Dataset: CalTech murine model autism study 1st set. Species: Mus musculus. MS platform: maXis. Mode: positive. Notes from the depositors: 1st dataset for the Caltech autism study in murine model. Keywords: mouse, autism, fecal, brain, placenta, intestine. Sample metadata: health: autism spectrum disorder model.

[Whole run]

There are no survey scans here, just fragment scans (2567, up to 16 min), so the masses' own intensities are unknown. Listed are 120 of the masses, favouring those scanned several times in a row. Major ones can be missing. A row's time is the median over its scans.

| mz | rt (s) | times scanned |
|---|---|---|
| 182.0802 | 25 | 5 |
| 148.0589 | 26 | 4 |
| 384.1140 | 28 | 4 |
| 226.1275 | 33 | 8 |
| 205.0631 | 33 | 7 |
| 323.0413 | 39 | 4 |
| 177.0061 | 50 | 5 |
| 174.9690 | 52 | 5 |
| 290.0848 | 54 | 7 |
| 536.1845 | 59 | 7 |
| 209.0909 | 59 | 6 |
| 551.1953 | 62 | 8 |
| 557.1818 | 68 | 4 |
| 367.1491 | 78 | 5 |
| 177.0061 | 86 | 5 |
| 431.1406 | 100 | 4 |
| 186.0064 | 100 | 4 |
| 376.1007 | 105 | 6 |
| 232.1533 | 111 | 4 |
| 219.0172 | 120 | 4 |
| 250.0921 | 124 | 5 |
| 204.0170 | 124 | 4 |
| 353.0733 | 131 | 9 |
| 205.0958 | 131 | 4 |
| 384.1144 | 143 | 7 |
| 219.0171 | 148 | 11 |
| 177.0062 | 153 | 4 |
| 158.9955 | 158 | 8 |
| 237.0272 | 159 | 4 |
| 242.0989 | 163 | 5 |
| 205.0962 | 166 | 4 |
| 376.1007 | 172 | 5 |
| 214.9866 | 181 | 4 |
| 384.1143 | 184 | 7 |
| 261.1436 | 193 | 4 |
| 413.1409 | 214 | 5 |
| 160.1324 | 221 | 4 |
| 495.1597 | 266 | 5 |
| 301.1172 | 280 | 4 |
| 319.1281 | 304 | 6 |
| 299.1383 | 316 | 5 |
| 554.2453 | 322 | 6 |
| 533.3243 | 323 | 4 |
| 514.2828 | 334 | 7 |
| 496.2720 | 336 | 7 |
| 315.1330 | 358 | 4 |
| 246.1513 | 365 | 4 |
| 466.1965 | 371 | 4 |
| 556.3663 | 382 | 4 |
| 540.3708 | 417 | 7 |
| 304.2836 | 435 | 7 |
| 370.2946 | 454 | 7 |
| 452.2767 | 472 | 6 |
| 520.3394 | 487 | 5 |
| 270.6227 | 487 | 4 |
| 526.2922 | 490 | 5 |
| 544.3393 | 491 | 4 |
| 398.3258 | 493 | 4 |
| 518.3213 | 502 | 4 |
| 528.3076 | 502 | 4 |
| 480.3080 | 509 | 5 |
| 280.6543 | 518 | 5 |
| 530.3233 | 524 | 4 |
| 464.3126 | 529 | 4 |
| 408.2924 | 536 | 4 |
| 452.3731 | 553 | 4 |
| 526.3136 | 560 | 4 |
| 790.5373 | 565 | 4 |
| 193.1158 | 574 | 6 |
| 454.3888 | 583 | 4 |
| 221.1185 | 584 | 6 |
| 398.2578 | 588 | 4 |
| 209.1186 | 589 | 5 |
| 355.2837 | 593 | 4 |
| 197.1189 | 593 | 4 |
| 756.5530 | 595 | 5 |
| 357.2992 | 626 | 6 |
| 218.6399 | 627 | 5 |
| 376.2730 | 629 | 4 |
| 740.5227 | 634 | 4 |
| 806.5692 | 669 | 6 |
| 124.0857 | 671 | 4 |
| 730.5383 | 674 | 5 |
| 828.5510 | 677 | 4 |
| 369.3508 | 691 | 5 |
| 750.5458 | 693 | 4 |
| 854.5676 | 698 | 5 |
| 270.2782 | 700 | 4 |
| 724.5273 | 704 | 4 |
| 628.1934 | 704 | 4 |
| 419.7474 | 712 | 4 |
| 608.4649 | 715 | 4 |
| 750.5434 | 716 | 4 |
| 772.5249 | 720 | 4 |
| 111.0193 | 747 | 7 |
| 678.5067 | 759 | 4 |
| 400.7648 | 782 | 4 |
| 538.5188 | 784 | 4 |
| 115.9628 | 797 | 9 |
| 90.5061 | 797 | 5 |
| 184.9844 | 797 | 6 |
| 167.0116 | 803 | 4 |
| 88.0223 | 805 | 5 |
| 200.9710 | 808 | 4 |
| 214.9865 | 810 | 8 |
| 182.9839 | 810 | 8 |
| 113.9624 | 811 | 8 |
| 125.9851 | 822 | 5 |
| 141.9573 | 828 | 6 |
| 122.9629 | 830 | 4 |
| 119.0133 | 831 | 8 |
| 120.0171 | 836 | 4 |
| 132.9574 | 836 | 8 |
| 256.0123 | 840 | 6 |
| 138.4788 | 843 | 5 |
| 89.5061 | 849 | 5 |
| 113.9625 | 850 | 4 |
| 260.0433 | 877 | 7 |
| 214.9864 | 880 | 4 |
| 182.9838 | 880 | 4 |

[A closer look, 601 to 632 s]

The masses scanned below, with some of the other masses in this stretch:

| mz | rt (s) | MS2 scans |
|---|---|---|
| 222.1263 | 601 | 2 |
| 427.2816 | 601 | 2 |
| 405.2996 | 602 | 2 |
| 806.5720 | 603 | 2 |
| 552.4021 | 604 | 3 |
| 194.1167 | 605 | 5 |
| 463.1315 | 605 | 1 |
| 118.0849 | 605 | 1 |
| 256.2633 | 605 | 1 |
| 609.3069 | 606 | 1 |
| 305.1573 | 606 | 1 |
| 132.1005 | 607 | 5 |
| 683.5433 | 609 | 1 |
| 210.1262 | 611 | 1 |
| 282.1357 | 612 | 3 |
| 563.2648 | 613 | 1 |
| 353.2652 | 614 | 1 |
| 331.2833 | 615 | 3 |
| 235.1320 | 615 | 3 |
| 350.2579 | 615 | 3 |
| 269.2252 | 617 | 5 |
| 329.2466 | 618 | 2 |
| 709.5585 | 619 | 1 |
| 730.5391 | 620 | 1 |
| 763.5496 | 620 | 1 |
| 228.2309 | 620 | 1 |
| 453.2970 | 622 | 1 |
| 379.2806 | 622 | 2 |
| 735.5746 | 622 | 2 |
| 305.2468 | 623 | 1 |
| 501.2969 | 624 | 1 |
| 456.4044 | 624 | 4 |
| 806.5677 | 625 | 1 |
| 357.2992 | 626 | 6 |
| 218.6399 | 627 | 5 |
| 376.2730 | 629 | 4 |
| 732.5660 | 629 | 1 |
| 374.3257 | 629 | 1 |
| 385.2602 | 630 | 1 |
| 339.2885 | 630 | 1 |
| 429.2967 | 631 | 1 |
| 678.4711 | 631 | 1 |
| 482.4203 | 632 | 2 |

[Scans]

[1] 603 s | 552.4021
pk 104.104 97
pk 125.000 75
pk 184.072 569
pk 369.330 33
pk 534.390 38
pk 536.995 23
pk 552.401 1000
A weak lead: LPC 20:0, C28H58NO7P, [M+H]+. A better scan would help confirm this. Estimated probability 0.54.
Assigned peaks: m/z 552.401 precursor | m/z 534.390 C28H57NO6P+ | m/z 184.072 C5H15NO4P+ | m/z 125.000 C2H6O4P+

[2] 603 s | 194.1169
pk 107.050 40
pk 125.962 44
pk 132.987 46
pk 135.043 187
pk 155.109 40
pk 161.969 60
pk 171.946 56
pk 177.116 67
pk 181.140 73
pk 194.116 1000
Tentative composition C11H16NO2+.

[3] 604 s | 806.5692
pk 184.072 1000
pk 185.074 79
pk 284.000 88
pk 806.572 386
Lipid: PC 38:6 (C46H80NO8P, [M+H]+).
Assigned peaks: m/z 806.572 precursor | m/z 184.072 C5H15NO4P+

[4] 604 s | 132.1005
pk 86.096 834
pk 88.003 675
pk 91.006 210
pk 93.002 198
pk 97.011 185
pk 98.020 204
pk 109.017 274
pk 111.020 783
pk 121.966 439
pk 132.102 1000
Tentative composition C6H14NO2+. A better scan would help confirm this. Much of the strong signal is not assigned to this ion.

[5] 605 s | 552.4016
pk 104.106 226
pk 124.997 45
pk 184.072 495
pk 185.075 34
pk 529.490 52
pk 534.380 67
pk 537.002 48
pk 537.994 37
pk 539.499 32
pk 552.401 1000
Lipid: LPC 20:0 (C28H58NO7P, [M+H]+).
Assigned peaks: m/z 552.401 precursor | m/z 184.072 C5H15NO4P+ | m/z 104.106 C5H14NO+

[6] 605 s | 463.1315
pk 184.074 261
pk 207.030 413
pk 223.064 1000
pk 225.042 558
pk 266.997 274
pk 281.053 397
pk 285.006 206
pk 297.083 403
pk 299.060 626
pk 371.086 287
Unknown.

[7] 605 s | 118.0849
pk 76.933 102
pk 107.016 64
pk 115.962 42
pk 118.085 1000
Tentative composition C5H12NO2+. A better scan would help confirm this.

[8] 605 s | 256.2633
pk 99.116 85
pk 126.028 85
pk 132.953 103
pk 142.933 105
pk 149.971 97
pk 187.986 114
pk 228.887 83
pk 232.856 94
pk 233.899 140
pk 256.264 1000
By mass alone: 99.116 C7H15+.

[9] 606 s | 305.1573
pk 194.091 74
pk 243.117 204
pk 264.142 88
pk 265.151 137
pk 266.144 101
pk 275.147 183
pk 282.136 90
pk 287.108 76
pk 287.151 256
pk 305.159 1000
Mass differences fit CH2O to 275.147.

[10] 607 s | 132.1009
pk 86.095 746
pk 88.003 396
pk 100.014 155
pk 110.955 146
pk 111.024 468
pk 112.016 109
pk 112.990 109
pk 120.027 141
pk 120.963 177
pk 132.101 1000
C6H14NO2+; most likely C6H13NO2 as [M+H]+. No structure assigned.

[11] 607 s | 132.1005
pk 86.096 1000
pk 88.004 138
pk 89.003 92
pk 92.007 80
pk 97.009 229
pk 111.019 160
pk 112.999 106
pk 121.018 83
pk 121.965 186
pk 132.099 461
Tentative composition C6H14NO2+. A better scan would help confirm this. Estimated probability 0.67.
Assigned peaks: m/z 86.096 C5H12N+
Ranked candidates for C6H13NO2 [M+H]+: Leucine, CC(C)CC(N)C(=O)O: 0.40 | Isoleucine, CCC(C)C(N)C(=O)O: 0.05 | not listed: 0.55

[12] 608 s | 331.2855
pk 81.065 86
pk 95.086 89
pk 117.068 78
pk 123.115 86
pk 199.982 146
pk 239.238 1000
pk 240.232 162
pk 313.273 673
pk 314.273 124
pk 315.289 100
C19H39O4+; most likely C19H38O4 as [M+H]+. No structure assigned.

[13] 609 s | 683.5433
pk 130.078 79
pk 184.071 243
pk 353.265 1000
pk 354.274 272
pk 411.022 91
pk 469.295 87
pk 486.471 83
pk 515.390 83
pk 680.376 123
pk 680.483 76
Tentative composition C38H76NaO8+. A better scan would help confirm this. Estimated probability 0.67.

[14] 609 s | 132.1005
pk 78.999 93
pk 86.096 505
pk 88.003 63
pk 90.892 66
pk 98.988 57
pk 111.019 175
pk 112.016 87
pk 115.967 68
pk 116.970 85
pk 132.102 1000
Tentative composition C6H14NO2+. A better scan would help confirm this.

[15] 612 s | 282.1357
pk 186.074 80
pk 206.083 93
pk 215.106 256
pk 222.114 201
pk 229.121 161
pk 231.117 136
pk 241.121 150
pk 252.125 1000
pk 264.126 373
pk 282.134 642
Mass differences fit H2O to 264.126, CH2O to 252.125. Tentative formulas, best first: C14H21ClN3O+, score 0.60; C13H21N3O2P+, score 0.10. If right, neutral C14H20ClN3O, [M+H]+. If C14H21ClN3O+: fragments: 264.126 C14H19ClN3+, 252.125 C13H19ClN3+.

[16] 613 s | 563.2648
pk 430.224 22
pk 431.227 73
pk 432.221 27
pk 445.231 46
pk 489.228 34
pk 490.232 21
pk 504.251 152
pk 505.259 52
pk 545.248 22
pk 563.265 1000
Tentative composition C34H35N4O4+.

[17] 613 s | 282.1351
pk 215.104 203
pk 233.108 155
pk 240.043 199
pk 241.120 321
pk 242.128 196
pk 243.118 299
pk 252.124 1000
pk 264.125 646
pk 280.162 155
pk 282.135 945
Mass differences fit H2O to 264.125, CH2O to 252.124. Tentative formulas, best first: C14H21ClN3O+, score 0.23.

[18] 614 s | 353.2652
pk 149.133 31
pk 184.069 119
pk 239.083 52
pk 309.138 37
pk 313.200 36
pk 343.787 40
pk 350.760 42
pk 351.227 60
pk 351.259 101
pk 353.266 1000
Elutes with scan 12, and together they fit one molecule, C19H38O4, as [M+H]+ there and [M+Na]+ here. That would make the ion C19H38NaO4+.

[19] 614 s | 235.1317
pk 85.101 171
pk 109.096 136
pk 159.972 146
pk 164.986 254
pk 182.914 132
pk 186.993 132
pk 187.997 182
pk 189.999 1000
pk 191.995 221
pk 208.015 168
By mass alone: 85.101 C6H13+.

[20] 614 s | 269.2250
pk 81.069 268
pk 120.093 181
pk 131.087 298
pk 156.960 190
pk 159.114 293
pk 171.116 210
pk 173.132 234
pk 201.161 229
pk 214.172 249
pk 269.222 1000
Mass differences fit C5H8 to 201.161. By mass alone: 173.132 C13H17+, 171.116 C13H15+, 81.069 C6H9+.

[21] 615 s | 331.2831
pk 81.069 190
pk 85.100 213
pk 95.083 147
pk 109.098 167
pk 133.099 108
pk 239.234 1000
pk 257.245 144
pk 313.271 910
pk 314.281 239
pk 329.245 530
A weak lead: MG 16:0, C19H38O4, [M+H]+. Estimated probability 0.64.
Assigned peaks: m/z 313.271 C19H37O3+ | m/z 257.245 C16H33O2+ | m/z 239.234 C16H31O+ | m/z 133.099 C10H13+ | m/z 85.100 C6H13+ | m/z 81.069 C6H9+

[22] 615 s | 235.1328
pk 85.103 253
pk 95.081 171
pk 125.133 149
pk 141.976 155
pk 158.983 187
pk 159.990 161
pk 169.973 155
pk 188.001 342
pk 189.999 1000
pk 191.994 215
No annotation.

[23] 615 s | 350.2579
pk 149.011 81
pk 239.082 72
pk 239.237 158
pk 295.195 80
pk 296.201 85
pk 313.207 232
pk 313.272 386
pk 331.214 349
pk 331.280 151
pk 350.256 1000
Unassigned.

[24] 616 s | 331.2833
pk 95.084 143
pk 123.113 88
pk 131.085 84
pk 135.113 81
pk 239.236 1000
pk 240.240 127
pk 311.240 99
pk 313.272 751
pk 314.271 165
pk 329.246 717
C19H39O4+; most likely C19H38O4 as [M+H]+. No structure assigned. A better scan would help confirm this. Estimated probability 0.78.
Assigned peaks: m/z 313.272 C19H37O3+ | m/z 239.236 C16H31O+ | m/z 131.085 C10H11+ | m/z 95.084 C7H11+

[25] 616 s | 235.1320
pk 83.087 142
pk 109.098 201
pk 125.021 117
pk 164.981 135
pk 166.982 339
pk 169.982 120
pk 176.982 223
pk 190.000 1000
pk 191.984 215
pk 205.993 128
No confident match or formula.

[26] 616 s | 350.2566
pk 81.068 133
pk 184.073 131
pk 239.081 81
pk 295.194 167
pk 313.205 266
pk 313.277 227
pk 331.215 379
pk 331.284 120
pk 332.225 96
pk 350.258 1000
Unknown.

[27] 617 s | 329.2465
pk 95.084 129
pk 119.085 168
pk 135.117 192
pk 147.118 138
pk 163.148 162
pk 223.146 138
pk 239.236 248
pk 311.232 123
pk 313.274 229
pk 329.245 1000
Ion formula C22H33O2+; adduct and structure open.

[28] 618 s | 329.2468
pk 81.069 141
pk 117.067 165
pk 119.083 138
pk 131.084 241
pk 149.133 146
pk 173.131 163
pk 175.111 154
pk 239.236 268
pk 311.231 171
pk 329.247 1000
Ion formula C22H33O2+; adduct and structure open.

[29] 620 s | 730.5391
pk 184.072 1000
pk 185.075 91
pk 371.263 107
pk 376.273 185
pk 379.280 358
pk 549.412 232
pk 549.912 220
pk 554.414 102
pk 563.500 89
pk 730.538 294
Level 3: PC 32:2 | C40H76NO8P | [M+H]+. Sum composition; the individual chains are not resolved.
Assigned peaks: m/z 730.538 precursor | m/z 563.500 C36H67O4+ | m/z 554.414 C28H61NO7P+ | m/z 379.280 C23H39O4+ | m/z 184.072 C5H15NO4P+

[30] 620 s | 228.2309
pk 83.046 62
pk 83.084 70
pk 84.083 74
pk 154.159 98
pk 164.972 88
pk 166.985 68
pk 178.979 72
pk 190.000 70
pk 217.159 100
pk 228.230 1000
Tentative composition C14H30NO+.

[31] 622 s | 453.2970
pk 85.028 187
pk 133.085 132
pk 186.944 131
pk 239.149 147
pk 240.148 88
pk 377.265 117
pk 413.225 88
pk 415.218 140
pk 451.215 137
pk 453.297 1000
By mass alone: 85.028 C4H5O2+.

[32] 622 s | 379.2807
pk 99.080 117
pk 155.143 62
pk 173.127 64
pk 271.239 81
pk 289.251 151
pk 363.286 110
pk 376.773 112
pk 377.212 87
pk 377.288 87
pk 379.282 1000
Ion formula C21H40NaO4+; adduct and structure open. Another ion of the same compound would help confirm this.

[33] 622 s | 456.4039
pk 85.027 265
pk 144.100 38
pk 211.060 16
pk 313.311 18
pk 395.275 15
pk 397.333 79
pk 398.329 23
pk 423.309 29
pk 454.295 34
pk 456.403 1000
Ion formula C27H54NO4+; adduct and structure open. Estimated probability 0.93. Class: Fatty Acyls.
Assigned peaks: m/z 456.403 precursor | m/z 144.100 C7H14NO2+ | m/z 85.027 C4H5O2+

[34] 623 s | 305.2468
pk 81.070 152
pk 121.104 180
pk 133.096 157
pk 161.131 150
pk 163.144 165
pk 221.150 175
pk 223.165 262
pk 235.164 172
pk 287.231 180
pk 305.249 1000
By mass alone: 161.131 C12H17+, 81.070 C6H9+.

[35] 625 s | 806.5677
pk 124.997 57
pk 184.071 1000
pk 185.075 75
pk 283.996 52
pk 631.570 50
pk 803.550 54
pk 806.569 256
Probably PC 38:6, C46H80NO8P, as [M+H]+. Estimated probability 0.74.
Assigned peaks: m/z 806.569 precursor | m/z 184.071 C5H15NO4P+

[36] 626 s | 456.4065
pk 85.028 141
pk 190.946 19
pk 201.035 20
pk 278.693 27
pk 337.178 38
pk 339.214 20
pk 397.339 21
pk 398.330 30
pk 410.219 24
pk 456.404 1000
Ion formula C27H54NO4+; adduct and structure open. A better scan would help confirm this.

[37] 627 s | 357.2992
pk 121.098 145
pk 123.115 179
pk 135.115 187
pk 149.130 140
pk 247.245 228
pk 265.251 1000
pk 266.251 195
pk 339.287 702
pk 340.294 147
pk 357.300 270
Ion formula C21H41O4+; adduct and structure open. A better scan would help confirm this. Estimated probability 0.98.
Assigned peaks: m/z 357.300 precursor | m/z 339.287 C21H39O3+ | m/z 265.251 C18H33O+ | m/z 123.115 C9H15+

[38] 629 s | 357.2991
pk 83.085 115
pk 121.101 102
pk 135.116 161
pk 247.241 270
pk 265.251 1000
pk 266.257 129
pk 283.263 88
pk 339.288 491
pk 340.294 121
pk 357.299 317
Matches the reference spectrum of MG 18:1: C21H40O4, ion [M+H]+. The chain is known only by its carbons and double bonds. Belongs to monoacylglycerol.
Assigned peaks: m/z 357.299 precursor | m/z 339.288 C21H39O3+ | m/z 283.263 C18H35O2+ | m/z 265.251 C18H33O+ | m/z 247.241 C18H31+ | m/z 135.116 C10H15+ | m/z 121.101 C9H13+ | m/z 83.085 C6H11+

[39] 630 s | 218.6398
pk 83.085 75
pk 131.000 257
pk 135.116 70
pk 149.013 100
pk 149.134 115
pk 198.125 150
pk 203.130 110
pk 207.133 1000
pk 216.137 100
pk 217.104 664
Not annotated.

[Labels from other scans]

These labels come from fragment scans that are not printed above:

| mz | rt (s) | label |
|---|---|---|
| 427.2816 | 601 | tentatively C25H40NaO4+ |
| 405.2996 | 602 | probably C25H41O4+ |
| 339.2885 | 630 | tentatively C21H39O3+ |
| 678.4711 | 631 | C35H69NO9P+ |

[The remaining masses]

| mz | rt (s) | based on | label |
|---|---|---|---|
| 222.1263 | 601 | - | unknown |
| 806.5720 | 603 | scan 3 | PC 38:6, C46H80NO8P [M+H]+ |
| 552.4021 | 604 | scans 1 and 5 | LPC 20:0, C28H58NO7P [M+H]+ |
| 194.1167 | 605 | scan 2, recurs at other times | tentatively C11H16NO2+ (perhaps background, or a peak's tail) |
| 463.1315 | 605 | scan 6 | unknown |
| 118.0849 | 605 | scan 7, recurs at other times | tentatively C5H12NO2+ (perhaps background, or a peak's tail) |
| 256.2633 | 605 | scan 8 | unknown |
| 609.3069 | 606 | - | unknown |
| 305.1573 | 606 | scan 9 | unknown |
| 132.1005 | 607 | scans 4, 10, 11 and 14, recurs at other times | probably C6H13NO2 [M+H]+ (perhaps background, or a peak's tail) |
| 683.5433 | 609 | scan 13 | tentatively C38H76NaO8+ |
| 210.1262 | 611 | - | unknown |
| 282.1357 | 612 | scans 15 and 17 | unknown |
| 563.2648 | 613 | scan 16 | tentatively C34H35N4O4+ |
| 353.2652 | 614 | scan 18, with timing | probably [M+Na]+ of the molecule that gives 331.2833 (tentatively MG 16:0) |
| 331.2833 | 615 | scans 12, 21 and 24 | tentatively MG 16:0, C19H38O4 [M+H]+ |
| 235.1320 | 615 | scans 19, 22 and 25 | unknown |
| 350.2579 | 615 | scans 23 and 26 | unknown |
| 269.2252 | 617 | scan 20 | unknown |
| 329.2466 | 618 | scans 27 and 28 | probably C22H33O2+ |
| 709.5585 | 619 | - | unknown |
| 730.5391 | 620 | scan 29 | PC 32:2, C40H76NO8P [M+H]+ |
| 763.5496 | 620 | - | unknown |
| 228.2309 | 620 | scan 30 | tentatively C14H30NO+ |
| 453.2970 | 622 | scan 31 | unknown |
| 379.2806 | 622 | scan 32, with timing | probably [M+Na]+ of the molecule that gives 357.2992 (putatively MG 18:1) |
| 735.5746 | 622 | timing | probably [2M+Na]+ of the molecule that gives 357.2992 (putatively MG 18:1) |
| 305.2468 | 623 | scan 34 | unknown |
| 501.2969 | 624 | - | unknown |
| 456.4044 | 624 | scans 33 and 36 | C27H54NO4+ |
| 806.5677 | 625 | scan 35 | likely PC 38:6, C46H80NO8P [M+H]+ |
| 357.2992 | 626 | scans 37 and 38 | putatively MG 18:1, C21H40O4 [M+H]+ |
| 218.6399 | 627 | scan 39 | unknown |
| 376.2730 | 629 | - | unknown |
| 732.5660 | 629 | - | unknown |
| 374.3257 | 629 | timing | probably [M+NH4]+ of the molecule that gives 357.2992 (putatively MG 18:1) |
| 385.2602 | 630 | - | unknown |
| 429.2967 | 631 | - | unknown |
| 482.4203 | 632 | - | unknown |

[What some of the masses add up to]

- At 615 s, 2 masses probably come from one molecule, tentatively MG 16:0 (C19H38O4): 331.2833 [M+H]+ and 353.2652 [M+Na]+.
- At 626 s, 4 masses probably come from one molecule, putatively MG 18:1 (C21H40O4): 357.2992 [M+H]+, 379.2806 [M+Na]+, 374.3257 [M+NH4]+ and 735.5746 [2M+Na]+.